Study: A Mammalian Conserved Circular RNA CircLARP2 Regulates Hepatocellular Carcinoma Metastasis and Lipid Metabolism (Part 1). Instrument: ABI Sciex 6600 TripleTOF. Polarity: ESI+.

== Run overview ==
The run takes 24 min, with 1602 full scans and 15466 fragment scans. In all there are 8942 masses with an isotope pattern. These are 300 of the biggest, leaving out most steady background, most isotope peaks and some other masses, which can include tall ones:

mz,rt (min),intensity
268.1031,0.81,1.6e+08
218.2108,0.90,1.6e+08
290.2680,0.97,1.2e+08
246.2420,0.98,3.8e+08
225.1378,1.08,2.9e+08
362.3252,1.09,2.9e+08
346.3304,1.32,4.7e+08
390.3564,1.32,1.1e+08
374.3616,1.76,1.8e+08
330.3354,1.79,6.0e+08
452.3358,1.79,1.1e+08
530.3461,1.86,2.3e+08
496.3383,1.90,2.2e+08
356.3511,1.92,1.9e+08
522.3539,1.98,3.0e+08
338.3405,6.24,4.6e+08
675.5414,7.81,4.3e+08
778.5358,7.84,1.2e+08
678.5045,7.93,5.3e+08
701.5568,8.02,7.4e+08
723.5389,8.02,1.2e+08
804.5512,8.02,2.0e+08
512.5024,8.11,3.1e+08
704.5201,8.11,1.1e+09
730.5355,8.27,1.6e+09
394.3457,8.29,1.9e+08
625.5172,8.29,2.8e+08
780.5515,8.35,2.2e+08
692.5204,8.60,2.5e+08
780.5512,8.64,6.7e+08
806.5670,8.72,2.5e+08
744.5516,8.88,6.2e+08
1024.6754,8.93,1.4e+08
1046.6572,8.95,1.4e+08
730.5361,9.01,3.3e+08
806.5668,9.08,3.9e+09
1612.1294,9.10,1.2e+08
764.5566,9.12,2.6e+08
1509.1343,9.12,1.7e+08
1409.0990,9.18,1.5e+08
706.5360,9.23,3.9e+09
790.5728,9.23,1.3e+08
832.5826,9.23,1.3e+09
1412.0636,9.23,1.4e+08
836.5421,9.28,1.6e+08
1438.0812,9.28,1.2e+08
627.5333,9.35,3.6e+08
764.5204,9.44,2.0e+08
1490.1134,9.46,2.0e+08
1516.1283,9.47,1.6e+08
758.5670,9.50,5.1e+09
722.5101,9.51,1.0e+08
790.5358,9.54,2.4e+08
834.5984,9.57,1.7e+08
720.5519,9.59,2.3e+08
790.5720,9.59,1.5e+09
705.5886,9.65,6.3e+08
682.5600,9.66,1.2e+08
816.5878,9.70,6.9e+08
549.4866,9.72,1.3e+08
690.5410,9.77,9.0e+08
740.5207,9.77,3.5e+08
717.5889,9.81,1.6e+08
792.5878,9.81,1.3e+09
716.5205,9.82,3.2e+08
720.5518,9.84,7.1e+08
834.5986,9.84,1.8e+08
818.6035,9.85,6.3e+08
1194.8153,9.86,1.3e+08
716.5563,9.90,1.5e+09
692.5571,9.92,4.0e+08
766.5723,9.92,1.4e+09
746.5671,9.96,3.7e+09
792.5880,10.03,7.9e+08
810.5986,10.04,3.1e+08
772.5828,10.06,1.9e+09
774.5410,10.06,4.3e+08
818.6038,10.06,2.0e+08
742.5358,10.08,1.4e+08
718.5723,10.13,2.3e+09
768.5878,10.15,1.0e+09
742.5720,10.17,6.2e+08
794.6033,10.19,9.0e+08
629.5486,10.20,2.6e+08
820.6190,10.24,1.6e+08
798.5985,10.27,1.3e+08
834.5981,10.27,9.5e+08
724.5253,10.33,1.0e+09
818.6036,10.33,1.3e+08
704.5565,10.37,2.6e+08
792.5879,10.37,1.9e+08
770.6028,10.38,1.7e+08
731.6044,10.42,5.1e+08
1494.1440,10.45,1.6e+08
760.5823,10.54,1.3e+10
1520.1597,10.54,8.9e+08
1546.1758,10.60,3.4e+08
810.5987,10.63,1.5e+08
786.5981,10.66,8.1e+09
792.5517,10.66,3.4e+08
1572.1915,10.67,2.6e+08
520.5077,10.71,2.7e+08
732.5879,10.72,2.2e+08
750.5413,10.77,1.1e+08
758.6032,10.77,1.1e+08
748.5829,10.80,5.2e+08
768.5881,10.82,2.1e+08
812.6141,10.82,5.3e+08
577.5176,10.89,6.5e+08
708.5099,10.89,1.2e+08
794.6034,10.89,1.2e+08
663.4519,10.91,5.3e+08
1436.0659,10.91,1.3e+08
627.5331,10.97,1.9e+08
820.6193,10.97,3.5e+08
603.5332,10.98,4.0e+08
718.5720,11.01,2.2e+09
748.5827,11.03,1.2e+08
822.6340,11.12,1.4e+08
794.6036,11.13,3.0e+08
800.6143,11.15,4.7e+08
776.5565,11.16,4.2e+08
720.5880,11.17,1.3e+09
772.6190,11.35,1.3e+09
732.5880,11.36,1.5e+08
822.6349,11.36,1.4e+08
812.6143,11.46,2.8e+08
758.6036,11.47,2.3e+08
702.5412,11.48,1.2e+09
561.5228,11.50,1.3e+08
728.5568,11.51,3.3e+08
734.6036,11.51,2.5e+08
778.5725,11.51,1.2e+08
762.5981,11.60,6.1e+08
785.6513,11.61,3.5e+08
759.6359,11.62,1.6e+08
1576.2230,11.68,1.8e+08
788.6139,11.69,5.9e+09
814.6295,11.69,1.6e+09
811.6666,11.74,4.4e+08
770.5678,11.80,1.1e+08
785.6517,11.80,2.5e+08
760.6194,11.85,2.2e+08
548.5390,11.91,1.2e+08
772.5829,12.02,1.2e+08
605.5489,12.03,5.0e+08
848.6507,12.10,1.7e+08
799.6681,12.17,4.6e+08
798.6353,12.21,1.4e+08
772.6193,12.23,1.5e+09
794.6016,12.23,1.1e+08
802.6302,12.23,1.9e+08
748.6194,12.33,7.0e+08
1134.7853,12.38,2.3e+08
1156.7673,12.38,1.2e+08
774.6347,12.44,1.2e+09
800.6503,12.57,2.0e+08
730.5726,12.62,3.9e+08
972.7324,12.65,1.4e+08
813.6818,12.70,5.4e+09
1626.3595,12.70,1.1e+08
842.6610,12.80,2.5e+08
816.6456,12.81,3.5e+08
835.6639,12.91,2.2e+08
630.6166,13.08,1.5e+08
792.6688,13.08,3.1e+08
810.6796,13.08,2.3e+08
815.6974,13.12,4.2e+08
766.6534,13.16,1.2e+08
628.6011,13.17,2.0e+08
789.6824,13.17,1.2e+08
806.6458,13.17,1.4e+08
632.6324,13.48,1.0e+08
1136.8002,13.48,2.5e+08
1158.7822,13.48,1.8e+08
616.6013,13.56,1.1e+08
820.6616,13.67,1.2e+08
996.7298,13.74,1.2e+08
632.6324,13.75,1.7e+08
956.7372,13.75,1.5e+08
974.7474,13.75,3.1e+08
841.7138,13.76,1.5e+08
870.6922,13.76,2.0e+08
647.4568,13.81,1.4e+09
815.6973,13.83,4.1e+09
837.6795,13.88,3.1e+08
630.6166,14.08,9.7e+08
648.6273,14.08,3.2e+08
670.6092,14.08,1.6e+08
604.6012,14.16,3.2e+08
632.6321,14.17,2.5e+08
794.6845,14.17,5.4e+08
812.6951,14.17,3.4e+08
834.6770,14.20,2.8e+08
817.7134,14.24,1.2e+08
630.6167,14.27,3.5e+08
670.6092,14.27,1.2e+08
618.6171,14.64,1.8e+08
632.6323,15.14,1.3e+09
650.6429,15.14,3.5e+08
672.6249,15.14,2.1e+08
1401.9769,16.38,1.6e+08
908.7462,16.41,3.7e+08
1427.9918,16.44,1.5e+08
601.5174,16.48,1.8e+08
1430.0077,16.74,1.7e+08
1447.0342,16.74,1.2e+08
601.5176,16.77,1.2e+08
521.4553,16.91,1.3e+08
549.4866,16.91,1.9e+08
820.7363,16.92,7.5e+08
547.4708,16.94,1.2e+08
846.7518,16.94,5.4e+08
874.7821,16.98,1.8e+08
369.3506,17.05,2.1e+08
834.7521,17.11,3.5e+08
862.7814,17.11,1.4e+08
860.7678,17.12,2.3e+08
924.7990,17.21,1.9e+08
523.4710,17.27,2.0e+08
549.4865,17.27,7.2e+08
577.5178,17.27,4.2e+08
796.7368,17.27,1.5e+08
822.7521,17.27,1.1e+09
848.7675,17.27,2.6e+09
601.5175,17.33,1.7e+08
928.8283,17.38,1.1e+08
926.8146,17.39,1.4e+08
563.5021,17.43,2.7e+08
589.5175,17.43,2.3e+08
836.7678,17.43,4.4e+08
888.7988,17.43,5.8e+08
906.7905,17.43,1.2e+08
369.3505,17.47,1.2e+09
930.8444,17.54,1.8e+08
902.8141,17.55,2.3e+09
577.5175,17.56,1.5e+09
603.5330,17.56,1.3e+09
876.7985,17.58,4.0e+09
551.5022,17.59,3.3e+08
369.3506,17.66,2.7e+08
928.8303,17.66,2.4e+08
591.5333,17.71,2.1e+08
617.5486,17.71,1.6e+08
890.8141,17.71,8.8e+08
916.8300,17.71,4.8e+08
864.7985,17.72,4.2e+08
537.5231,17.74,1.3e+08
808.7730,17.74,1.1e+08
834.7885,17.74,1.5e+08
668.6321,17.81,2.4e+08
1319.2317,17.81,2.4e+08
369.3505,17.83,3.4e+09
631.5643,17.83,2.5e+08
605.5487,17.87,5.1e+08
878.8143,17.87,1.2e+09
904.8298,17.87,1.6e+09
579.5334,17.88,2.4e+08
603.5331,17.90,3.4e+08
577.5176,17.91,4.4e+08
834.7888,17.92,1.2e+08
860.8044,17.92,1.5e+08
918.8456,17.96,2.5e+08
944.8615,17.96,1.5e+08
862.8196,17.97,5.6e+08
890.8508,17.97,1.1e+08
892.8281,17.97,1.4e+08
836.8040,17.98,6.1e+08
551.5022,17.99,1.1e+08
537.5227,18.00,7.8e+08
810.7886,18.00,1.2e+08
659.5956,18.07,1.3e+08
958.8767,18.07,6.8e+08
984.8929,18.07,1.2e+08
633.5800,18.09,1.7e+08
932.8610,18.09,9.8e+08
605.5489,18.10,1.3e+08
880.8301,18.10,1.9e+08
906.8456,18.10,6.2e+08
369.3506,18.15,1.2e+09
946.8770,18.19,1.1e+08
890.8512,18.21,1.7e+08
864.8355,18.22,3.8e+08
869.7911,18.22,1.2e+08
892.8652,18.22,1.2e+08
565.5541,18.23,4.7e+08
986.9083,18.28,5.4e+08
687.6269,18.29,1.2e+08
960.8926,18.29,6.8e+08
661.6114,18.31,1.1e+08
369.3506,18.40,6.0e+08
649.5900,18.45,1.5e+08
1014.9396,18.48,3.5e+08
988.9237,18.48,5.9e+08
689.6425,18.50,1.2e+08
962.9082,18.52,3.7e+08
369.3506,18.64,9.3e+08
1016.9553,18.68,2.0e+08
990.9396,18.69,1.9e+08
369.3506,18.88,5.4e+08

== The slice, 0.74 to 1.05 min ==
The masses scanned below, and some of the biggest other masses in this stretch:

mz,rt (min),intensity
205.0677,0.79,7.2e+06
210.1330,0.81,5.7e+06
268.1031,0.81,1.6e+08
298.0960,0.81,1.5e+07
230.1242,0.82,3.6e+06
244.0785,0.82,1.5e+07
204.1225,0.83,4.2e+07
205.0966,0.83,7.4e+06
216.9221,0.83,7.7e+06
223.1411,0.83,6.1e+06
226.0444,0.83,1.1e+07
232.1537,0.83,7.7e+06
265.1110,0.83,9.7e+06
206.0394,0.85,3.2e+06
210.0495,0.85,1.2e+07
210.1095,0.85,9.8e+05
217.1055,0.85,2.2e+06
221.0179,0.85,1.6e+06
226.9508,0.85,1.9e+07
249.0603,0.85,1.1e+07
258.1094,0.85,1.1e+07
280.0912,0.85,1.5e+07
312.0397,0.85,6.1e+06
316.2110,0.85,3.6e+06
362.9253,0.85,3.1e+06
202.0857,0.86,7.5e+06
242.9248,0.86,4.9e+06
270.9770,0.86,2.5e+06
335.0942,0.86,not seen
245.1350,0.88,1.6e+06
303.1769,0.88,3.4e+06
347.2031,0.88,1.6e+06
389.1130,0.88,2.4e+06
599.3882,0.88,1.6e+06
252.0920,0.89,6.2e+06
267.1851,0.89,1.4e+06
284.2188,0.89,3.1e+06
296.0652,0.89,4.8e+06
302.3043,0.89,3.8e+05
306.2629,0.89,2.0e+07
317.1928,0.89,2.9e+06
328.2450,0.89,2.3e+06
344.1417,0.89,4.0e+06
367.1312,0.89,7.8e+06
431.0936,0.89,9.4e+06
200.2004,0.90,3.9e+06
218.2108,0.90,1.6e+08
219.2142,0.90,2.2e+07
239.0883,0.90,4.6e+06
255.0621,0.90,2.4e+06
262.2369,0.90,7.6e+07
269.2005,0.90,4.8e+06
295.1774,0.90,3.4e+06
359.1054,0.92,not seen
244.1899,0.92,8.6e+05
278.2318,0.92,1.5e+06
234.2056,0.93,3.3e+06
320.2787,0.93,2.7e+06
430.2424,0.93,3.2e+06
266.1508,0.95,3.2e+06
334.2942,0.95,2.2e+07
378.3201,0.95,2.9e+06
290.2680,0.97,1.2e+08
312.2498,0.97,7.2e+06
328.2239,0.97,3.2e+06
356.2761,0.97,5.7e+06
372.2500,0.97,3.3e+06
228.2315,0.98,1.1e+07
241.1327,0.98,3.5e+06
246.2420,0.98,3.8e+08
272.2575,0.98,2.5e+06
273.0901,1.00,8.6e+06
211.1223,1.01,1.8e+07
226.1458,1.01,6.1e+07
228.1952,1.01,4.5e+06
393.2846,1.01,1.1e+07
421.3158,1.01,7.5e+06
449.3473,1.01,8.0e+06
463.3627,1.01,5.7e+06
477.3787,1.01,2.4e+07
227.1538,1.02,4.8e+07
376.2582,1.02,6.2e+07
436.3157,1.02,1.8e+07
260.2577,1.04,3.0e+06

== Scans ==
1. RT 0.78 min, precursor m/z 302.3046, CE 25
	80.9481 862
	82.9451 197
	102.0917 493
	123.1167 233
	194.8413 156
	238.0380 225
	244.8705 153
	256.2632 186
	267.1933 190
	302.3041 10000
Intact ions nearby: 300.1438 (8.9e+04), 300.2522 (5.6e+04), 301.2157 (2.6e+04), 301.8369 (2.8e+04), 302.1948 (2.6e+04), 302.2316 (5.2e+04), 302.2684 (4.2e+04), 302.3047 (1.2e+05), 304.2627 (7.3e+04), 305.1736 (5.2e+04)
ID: Ion formula probably C18H40NO2+. The spectrum may be mixed.

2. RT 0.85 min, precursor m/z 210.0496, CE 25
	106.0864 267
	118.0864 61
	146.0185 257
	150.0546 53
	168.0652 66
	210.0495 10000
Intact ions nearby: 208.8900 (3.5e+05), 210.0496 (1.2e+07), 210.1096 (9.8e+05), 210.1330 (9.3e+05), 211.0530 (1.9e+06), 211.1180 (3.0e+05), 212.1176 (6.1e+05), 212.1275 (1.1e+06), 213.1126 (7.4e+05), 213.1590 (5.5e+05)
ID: Formula: undetermined. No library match.

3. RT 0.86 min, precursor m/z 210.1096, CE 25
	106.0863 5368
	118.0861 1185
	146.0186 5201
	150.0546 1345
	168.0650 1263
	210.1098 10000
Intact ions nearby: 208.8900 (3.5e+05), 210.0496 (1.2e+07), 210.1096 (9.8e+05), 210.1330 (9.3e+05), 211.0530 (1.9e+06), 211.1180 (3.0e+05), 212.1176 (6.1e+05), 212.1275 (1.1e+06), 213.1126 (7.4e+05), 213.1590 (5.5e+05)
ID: By mass alone: 150.0546 C8H8NO2+, 118.0861 C5H12NO2+, 106.0863 C4H12NO2+. Formula: undetermined. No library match. The spectrum may be mixed.

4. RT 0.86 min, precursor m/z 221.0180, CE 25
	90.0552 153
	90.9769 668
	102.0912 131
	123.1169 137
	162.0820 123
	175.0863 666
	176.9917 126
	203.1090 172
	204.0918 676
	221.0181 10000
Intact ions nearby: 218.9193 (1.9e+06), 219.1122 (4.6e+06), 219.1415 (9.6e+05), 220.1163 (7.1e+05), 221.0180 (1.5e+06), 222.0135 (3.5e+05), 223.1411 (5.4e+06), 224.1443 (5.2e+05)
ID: Ion formula probably C5H11NaO6P+. May be an in-source fragment.

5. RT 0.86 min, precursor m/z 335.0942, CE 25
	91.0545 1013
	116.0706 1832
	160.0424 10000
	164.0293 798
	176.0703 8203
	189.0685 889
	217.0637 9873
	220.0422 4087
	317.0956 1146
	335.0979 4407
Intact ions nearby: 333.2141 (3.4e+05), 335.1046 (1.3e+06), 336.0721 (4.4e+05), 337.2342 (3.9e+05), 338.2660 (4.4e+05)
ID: By mass alone: 116.0706 C5H10NO2+, 91.0545 C7H7+. Formula: undetermined. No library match.

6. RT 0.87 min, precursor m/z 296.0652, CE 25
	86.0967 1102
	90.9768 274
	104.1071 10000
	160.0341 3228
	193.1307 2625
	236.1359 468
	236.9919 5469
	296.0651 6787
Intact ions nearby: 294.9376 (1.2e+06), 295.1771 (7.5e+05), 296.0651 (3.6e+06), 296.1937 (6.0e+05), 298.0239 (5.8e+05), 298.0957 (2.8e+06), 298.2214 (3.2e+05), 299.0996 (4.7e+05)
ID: [M+K]+ of C8H20NO6P, probably Glycero-3-phosphocholine, C[N+](C)(C)CCOP(=O)([O-])OCC(O)CO. This ion alone may not settle the call.
Peak formulas, by exact mass:
  86.0967 C5H12N+
  104.1071 C5H14NO+ choline
  236.9919 C5H11KO6P+ (piece *CCOP(=O)([O-])OCC(O)CO)
  296.0651 C8H20KNO6P+ precursor

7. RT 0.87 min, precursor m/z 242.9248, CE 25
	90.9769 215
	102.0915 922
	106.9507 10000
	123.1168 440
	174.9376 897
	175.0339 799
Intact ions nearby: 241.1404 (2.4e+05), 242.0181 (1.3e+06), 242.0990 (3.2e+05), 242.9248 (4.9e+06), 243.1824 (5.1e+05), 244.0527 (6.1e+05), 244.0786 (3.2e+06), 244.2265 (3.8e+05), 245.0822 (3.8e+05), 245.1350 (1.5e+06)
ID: Likely inorganic or metal-containing ion.

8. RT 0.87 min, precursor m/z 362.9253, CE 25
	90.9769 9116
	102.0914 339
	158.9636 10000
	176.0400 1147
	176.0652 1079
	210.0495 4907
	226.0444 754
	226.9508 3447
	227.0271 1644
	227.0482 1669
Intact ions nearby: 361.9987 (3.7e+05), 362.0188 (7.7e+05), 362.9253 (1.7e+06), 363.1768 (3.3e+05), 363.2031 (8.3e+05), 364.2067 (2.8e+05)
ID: Likely salt cluster ion.

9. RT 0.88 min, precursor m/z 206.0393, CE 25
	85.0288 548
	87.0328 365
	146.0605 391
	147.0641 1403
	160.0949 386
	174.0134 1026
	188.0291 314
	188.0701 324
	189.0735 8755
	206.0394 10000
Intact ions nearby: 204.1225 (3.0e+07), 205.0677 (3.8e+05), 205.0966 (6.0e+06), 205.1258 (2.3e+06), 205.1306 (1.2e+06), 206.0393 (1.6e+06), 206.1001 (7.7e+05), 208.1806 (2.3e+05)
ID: Losses from the precursor: CH4O to 174.0134. Formula: undetermined. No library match.

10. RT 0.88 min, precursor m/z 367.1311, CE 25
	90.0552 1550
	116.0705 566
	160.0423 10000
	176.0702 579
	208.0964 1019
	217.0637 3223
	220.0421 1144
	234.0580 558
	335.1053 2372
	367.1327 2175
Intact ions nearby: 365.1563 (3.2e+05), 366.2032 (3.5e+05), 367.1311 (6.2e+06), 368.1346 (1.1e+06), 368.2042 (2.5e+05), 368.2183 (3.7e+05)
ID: [M+H]+ of C17H22N2O5S, probably COC(=O)C(NC(=O)Cc1ccccc1)C1NC(C(=O)O)C(C)(C)S1. Likely class: Carboxylic acids and derivatives.
Ranked candidates for C17H22N2O5S [M+H]+:
  COC(=O)C(NC(=O)Cc1ccccc1)C1NC(C(=O)O)C(C)(C)S1 72%
  none of these 28%
Peak formulas, by exact mass:
  90.0552 C3H8NO2+
  116.0705 C5H10NO2+
  160.0423 C6H10NO2S+ (piece *C1NC(C(=O)O)C(C)(C)S1)
  176.0702 C10H10NO2+
  208.0964 C11H14NO3+ (piece *C(NC(=O)Cc1ccccc1)C(=O)OC)
  217.0637 C8H13N2O3S+
  220.0421 C11H10NO2S+
  234.0580 C12H12NO2S+
  335.1053 C16H19N2O4S+
  367.1327 C17H23N2O5S+ precursor

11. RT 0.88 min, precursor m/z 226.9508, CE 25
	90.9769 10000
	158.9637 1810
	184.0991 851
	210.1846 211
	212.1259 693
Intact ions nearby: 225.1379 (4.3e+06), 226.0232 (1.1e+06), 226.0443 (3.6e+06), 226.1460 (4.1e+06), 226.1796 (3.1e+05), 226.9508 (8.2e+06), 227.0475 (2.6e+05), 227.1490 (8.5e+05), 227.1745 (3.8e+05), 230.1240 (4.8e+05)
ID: Likely salt cluster ion.

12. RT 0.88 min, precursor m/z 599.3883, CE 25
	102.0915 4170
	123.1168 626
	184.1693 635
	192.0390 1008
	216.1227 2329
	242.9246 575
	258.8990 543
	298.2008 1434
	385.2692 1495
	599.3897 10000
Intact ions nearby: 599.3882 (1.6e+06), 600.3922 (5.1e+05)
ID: By mass alone: 123.1168 C9H15+, 102.0915 C5H12NO+. Formula: undetermined. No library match.

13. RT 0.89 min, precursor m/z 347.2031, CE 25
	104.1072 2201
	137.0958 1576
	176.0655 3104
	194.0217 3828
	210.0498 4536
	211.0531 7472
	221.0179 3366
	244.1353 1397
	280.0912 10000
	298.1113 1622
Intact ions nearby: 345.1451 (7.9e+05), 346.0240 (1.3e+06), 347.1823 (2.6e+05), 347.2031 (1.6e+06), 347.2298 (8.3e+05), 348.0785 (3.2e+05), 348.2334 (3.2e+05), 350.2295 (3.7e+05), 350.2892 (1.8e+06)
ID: By mass alone: 137.0958 C9H13O+, 104.1072 C5H14NO+. Commonly read as 104.1072 (choline), though other structures fit. Formula: undetermined. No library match.

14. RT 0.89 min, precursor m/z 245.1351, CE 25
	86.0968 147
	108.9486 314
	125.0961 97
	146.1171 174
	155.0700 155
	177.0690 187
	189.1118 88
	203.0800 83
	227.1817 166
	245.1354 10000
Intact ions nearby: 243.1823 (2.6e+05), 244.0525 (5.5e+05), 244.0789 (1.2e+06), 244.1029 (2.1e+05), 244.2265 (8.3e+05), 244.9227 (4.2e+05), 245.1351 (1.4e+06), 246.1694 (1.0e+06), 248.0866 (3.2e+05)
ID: Formula: undetermined. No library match.

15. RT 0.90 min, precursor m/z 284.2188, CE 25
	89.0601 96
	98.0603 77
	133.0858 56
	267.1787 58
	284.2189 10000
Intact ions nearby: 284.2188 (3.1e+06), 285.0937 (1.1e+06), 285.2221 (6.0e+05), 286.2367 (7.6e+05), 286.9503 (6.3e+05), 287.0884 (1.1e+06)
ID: Ion C14H31NNaO3+, likely [M+Na]+ of C14H31NO3; structure open. This ion alone may not settle the call.
Peak formulas, by exact mass:
  98.0603 C5H8NO+
  284.2189 C14H31NNaO3+ precursor

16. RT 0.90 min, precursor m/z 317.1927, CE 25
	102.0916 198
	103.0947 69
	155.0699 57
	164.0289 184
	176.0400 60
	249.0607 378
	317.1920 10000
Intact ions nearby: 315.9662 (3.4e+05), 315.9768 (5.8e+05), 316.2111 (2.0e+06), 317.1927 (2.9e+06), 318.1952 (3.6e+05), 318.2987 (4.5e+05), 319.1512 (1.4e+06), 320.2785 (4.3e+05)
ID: By mass alone: 102.0916 C5H12NO+. Formula: undetermined. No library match.

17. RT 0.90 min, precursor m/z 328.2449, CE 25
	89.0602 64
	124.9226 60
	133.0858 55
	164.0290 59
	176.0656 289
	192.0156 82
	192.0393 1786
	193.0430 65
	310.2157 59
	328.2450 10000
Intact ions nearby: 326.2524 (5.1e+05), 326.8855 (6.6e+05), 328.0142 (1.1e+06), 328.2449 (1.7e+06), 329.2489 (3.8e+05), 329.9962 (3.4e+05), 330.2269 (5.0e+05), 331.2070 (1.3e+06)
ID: Ion formula C16H35NNaO4+; adduct and structure open. This ion alone may not settle the call.

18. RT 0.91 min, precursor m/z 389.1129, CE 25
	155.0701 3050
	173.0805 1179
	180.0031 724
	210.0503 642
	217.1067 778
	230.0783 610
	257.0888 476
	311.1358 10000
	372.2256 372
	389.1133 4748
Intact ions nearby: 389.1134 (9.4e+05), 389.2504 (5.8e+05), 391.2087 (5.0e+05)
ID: Appears at about the same time as scan 10, and together they fit one molecule, C17H22N2O5S, as [M+H]+ there and [M+Na]+ here. Tentatively COC(=O)C(NC(=O)Cc1ccccc1)C1NC(C(=O)O)C(C)(C)S1 (C17H22N2O5S, [M+Na]+).
Ranked candidates for C17H22N2O5S [M+Na]+:
  COC(=O)C(NC(=O)Cc1ccccc1)C1NC(C(=O)O)C(C)(C)S1 67%
  none of these 33%
Peak formulas, by exact mass:
  155.0701 C8H11O3+
  173.0805 C8H13O4+
  217.1067 C10H17O5+
  230.0783 C11H13NNaO3+
  257.0888 C12H14N2NaO3+
  311.1358 C16H20N2NaO3+
  389.1133 C17H22N2NaO5S+ precursor

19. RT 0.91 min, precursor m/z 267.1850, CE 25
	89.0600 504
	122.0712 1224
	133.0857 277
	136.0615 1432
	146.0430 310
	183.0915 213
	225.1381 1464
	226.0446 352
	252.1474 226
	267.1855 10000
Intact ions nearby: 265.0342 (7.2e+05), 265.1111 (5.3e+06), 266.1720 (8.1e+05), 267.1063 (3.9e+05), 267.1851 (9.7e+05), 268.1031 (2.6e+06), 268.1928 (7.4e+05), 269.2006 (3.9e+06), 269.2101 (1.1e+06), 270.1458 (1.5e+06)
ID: Losses from the precursor: C3H6 to 225.1381. By mass alone: 89.0600 C4H9O2+. Commonly read as 89.0600 (polyethylene glycol unit), though other structures fit. Formula: undetermined. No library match.

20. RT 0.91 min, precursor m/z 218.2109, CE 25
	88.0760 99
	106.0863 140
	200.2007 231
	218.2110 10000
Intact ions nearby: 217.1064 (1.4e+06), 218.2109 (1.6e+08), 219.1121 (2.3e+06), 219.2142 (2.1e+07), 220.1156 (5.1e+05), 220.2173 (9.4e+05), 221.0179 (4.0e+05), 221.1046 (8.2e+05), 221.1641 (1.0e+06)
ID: Ion formula C12H28NO2+; adduct and structure open.
Peak formulas, by exact mass:
  200.2007 C12H26NO+
  218.2110 C12H28NO2+ precursor

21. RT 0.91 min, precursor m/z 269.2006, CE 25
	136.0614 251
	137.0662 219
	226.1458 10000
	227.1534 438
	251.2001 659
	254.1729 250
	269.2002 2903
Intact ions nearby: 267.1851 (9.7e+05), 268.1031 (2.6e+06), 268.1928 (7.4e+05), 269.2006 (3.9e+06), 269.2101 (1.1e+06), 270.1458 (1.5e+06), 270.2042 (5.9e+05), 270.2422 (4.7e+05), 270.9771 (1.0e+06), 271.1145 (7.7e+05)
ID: Tentatively N-propan-2-yl-4-[4-(propan-2-ylamino)phenyl]aniline, CC(C)Nc1ccc(-c2ccc(NC(C)C)cc2)cc1 (C18H24N2, [M+H]+).
Ranked candidates for C18H24N2 [M+H]+:
  N-propan-2-yl-4-[4-(propan-2-ylamino)phenyl]aniline, CC(C)Nc1ccc(-c2ccc(NC(C)C)cc2)cc1 57%
  none of these 43%
Peak formulas, by exact mass:
  226.1458 C15H18N2+•
  227.1534 C15H19N2+
  269.2002 C18H25N2+ precursor

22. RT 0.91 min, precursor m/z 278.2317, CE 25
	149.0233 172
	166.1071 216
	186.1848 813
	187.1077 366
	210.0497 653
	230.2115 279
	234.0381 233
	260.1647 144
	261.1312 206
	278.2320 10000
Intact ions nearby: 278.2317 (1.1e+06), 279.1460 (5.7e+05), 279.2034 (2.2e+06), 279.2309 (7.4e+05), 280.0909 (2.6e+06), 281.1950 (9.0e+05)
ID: Ion formula probably C14H32NO4+. The call may need more than this one scan.

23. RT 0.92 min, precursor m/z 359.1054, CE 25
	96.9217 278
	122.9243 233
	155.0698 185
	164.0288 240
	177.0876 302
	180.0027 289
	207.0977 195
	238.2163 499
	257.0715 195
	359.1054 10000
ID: By mass alone: 155.0698 C8H11O3+. Formula: undetermined. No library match.

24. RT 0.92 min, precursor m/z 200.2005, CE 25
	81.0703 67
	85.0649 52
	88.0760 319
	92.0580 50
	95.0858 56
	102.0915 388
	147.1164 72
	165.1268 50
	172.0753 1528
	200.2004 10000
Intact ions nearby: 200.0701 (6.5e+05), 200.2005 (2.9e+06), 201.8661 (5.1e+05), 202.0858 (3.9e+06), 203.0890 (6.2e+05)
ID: Elutes with scan 20, whose fragments include this mass, so it may be a piece broken off in the ion source. Going by this scan only: Ion C12H26NO+, likely [M+H]+ of C12H25NO; structure open.

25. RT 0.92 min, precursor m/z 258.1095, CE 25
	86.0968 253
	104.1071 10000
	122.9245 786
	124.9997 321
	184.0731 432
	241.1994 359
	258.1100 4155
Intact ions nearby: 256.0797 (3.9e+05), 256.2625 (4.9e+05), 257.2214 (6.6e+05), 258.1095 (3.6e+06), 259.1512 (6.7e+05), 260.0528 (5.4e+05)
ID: Candidate ion formulas, none certain: C8H21NO6P+, score 0.76; C10H21KNO4+, score 0.12. If C8H21NO6P+: fragment formulas: 184.0731 C5H15NO4P+, 104.1071 C5H14NO+. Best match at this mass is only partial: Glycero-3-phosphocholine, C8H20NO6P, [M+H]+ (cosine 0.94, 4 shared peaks).

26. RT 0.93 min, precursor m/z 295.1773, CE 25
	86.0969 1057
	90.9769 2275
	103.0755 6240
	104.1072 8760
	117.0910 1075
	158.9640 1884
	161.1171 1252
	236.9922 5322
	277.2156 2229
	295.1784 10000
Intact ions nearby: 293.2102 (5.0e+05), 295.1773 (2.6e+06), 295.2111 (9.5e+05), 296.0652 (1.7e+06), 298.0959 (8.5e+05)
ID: By mass alone: 161.1171 C8H17O3+, 117.0910 C6H13O2+, 104.1072 C5H14NO+, 103.0755 C5H11O2+, 86.0969 C5H12N+. Commonly read as 104.1072 (choline), though other structures fit. Formula: undetermined. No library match.

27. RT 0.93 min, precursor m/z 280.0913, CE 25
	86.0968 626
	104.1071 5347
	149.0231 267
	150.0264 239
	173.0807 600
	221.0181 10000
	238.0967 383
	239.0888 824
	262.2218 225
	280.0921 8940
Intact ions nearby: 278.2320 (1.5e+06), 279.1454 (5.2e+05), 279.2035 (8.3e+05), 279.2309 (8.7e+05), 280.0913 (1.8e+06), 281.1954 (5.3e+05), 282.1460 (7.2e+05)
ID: Glycero-3-phosphocholine, C[N+](C)(C)CCOP(=O)([O-])OCC(O)CO; C8H20NO6P, [M+Na]+. No standard was run.
Ranked candidates for C8H20NO6P [M+Na]+:
  Glycero-3-phosphocholine, C[N+](C)(C)CCOP(=O)([O-])OCC(O)CO 95%
  none of these 5%
Peak formulas, by exact mass:
  86.0968 C5H12N+
  104.1071 C5H14NO+ choline
  221.0181 C5H11NaO6P+ (piece *CCOP(=O)([O-])OCC(O)CO)
  280.0921 C8H20NNaO6P+ precursor

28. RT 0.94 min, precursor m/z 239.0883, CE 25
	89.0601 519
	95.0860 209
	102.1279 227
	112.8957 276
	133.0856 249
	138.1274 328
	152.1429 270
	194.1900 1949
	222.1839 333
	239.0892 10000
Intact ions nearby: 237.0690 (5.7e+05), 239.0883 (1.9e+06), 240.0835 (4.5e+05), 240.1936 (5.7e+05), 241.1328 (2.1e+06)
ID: Ion formula C10H16NaO5+; adduct and structure open. This ion alone may not settle the call.

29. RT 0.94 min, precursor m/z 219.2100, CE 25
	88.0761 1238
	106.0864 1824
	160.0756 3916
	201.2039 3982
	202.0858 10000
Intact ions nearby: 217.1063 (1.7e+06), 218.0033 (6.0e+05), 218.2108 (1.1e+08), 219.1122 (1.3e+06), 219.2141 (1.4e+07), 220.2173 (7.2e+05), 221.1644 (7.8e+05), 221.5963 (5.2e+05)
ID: Formula: undetermined. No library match. The spectrum may be mixed.

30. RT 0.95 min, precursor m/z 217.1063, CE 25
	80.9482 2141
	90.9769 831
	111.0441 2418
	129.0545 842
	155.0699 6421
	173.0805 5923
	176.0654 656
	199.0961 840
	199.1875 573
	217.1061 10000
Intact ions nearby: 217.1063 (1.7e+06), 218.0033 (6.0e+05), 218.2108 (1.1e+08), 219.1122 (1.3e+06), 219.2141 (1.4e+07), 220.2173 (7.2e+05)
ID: Ion formula C10H17O5+; adduct and structure open.
Peak formulas, by exact mass:
  111.0441 C6H7O2+
  129.0545 C6H9O3+
  155.0699 C8H11O3+
  173.0805 C8H13O4+
  199.0961 C10H15O4+
  217.1061 C10H17O5+ precursor

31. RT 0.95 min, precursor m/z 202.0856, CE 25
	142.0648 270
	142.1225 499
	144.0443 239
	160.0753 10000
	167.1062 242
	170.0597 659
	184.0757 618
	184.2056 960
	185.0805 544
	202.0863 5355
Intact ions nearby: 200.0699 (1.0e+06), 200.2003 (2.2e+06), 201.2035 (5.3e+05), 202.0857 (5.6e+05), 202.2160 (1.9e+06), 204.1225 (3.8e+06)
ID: Ion formula probably C12H12NO2+. The spectrum may be mixed.
Peak formulas, by exact mass:
  160.0753 C10H10NO+
  170.0597 C11H8NO+
  184.0757 C12H10NO+
  202.0863 C12H12NO2+ precursor

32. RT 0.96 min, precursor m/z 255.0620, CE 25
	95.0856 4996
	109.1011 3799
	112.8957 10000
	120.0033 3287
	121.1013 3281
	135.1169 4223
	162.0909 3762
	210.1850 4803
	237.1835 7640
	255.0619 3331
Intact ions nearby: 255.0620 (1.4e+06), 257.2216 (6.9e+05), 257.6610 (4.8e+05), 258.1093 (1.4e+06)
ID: Comes out with scan 30, and the two masses fit one molecule, C10H16O5, as [M+H]+ there and [M+K]+ here. That would make the ion C10H16KO5+.

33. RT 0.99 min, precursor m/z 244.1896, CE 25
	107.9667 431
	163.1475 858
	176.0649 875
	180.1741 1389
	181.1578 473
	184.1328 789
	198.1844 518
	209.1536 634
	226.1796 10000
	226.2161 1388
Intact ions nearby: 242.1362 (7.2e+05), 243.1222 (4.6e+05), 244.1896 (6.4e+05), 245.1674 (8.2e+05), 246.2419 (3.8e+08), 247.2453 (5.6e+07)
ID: Ion C13H26NO3+, likely [M+H]+ of C13H25NO3; structure open. Likely class: Fatty Acyls.
Ranked candidates for C13H25NO3 [M+H]+:
  13-amino-13-oxotridecanoic acid, NC(=O)CCCCCCCCCCCC(=O)O (in silico) 21%
  none of these 79%
Peak formulas, by exact mass:
  163.1475 C12H19+
  180.1741 C12H22N+
  181.1578 C12H21O+
  184.1328 C10H18NO2+
  198.1844 C12H24NO+
  209.1536 C13H21O2+
  226.1796 C13H24NO2+

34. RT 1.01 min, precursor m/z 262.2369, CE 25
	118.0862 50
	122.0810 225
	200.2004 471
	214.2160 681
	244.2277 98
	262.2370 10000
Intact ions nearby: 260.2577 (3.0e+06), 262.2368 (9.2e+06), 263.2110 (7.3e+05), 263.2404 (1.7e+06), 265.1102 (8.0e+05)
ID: Elutes with scan 15, and the two masses fit one molecule, C14H31NO3, as [M+Na]+ there and [M+H]+ here. So this ion is probably C14H32NO3+.
Ranked candidates for C14H31NO3 [M+H]+:
  N,N-bis(2-hydroxyethyl)decan-1-amine oxide, CCCCCCCCCC[N+]([O-])(CCO)CCO 44%
  none of these 56%
Peak formulas, by exact mass:
  118.0862 C5H12NO2+
  122.0810 C4H12NO3+
  200.2004 C12H26NO+
  214.2160 C13H28NO+
  244.2277 C14H30NO2+
  262.2370 C14H32NO3+ precursor

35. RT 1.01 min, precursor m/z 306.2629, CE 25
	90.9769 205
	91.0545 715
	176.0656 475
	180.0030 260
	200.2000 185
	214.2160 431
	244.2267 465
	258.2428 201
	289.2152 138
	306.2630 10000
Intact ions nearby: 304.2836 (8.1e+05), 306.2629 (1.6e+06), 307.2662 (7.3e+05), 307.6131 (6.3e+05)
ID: By mass alone: 91.0545 C7H7+. Commonly read as 91.0545 (benzyl or tropylium), though other structures fit. Formula: undetermined. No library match.

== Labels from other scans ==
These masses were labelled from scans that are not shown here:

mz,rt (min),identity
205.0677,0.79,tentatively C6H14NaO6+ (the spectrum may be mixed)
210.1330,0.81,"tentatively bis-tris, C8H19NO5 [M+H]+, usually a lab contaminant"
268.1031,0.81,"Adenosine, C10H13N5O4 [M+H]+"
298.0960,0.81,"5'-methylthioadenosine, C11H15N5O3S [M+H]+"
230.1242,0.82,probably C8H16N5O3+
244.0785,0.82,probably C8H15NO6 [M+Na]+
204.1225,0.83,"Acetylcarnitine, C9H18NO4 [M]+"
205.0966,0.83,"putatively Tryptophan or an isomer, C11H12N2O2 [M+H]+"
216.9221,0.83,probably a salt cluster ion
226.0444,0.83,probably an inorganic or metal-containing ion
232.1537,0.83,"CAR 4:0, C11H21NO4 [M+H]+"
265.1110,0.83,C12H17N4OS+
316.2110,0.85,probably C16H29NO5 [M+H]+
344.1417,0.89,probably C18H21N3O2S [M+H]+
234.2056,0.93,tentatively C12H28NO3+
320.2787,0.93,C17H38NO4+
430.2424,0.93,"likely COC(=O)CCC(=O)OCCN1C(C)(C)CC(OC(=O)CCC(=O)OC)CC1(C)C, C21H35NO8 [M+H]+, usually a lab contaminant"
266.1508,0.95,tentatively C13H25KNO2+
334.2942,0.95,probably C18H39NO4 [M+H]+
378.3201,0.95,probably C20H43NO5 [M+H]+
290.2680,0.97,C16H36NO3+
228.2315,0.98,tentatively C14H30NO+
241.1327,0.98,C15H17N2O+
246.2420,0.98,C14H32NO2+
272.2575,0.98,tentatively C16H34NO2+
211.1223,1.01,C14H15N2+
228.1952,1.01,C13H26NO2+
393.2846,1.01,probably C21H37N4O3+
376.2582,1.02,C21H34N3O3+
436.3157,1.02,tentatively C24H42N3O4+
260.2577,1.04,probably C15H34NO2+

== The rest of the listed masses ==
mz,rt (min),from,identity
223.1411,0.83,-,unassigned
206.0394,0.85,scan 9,unassigned
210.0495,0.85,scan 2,unassigned
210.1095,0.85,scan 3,unassigned
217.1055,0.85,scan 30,"C10H17O5+, which with 239.0883 and 255.0621 fits [M+H]+ of C10H16O5"
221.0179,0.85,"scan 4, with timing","C5H11NaO6P+, probably an in-source fragment of the molecule that gives 280.0912 (Glycero-3-phosphocholine)"
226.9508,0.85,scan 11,probably a salt cluster ion
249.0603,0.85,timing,probably [M+2Na-H]+ of the molecule that gives 205.0966 (putatively Tryptophan or an isomer)
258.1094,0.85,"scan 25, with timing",probably [M+H]+ of the molecule that gives 280.0912 (Glycero-3-phosphocholine)
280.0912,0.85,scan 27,"Glycero-3-phosphocholine, C8H20NO6P [M+Na]+"
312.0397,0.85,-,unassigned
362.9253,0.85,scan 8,probably a salt cluster ion
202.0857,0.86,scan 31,tentatively C12H12NO2+ (the spectrum may be mixed)
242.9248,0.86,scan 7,probably an inorganic or metal-containing ion
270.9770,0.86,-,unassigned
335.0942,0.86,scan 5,unassigned
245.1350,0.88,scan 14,unassigned
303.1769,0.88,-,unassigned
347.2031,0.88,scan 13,unassigned
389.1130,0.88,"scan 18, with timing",probably [M+Na]+ of the molecule that gives 367.1312 (C17H22N2O5S)
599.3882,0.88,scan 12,unassigned
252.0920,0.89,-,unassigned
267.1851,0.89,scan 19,unassigned
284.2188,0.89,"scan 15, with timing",probably [M+Na]+ of the molecule that gives 262.2369 (C14H31NO3)
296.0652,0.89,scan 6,"likely Glycero-3-phosphocholine, C8H20NO6P [M+K]+"
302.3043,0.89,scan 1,tentatively C18H40NO2+ (the spectrum may be mixed)
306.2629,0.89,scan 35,unassigned
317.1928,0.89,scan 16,unassigned
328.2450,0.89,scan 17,probably C16H35NNaO4+
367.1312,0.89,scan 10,"likely COC(=O)C(NC(=O)Cc1ccccc1)C1NC(C(=O)O)C(C)(C)S1, C17H22N2O5S [M+H]+"
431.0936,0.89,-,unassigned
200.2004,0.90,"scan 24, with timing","C12H26NO+, probably an in-source fragment of the molecule that gives 262.2369 (C14H31NO3)"
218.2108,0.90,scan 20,C12H28NO2+
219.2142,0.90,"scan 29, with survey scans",probably an isotope peak of 218.2108
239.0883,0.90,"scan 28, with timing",probably [M+Na]+ of the molecule that gives 217.1055 (C10H16O5)
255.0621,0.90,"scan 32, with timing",probably [M+K]+ of the molecule that gives 217.1055 (C10H16O5)
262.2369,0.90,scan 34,probably C14H31NO3 [M+H]+
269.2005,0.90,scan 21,"tentatively N-propan-2-yl-4-[4-(propan-2-ylamino)phenyl]aniline, C18H24N2 [M+H]+"
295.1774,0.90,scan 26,unassigned
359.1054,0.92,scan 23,unassigned
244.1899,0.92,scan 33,probably C13H25NO3 [M+H]+
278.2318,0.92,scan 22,tentatively C14H32NO4+
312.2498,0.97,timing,probably [M+Na]+ of the molecule that gives 290.2680 (C16H35NO3)
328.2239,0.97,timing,probably [M+K]+ of the molecule that gives 290.2680 (C16H35NO3)
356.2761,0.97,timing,probably [M+Na]+ of the molecule that gives 334.2942 (C18H39NO4)
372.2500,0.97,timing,probably [M+K]+ of the molecule that gives 334.2942 (C18H39NO4)
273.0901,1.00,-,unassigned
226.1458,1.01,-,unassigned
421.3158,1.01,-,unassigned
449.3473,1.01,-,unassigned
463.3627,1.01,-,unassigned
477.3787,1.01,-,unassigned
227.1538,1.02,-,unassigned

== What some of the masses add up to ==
- At 0.83 min, 2 masses probably come from one molecule, putatively Tryptophan or an isomer (C11H12N2O2): 205.0966 [M+H]+ and 249.0603 [M+2Na-H]+.
- At 0.85 min, 3 masses probably come from one molecule, Glycero-3-phosphocholine (C8H20NO6P): 280.0912 [M+Na]+, 258.1094 [M+H]+ and 221.0179 fragment.
- At 0.85 min, 3 masses probably come from one molecule, C10H16O5: 217.1055 [M+H]+, 239.0883 [M+Na]+ and 255.0621 [M+K]+.
- At 0.89 min, 2 masses probably come from one molecule, likely COC(=O)C(NC(=O)Cc1ccccc1)C1NC(C(=O)O)C(C)(C)S1 (C17H22N2O5S): 367.1312 [M+H]+ and 389.1130 [M+Na]+.
- At 0.90 min, 3 masses probably come from one molecule, C14H31NO3: 262.2369 [M+H]+, 284.2188 [M+Na]+ and 200.2004 fragment.
- At 0.95 min, 3 masses probably come from one molecule, C18H39NO4: 334.2942 [M+H]+, 356.2761 [M+Na]+ and 372.2500 [M+K]+.
- At 0.97 min, 3 masses probably come from one molecule, C16H35NO3: 290.2680 [M+H]+, 312.2498 [M+Na]+ and 328.2239 [M+K]+.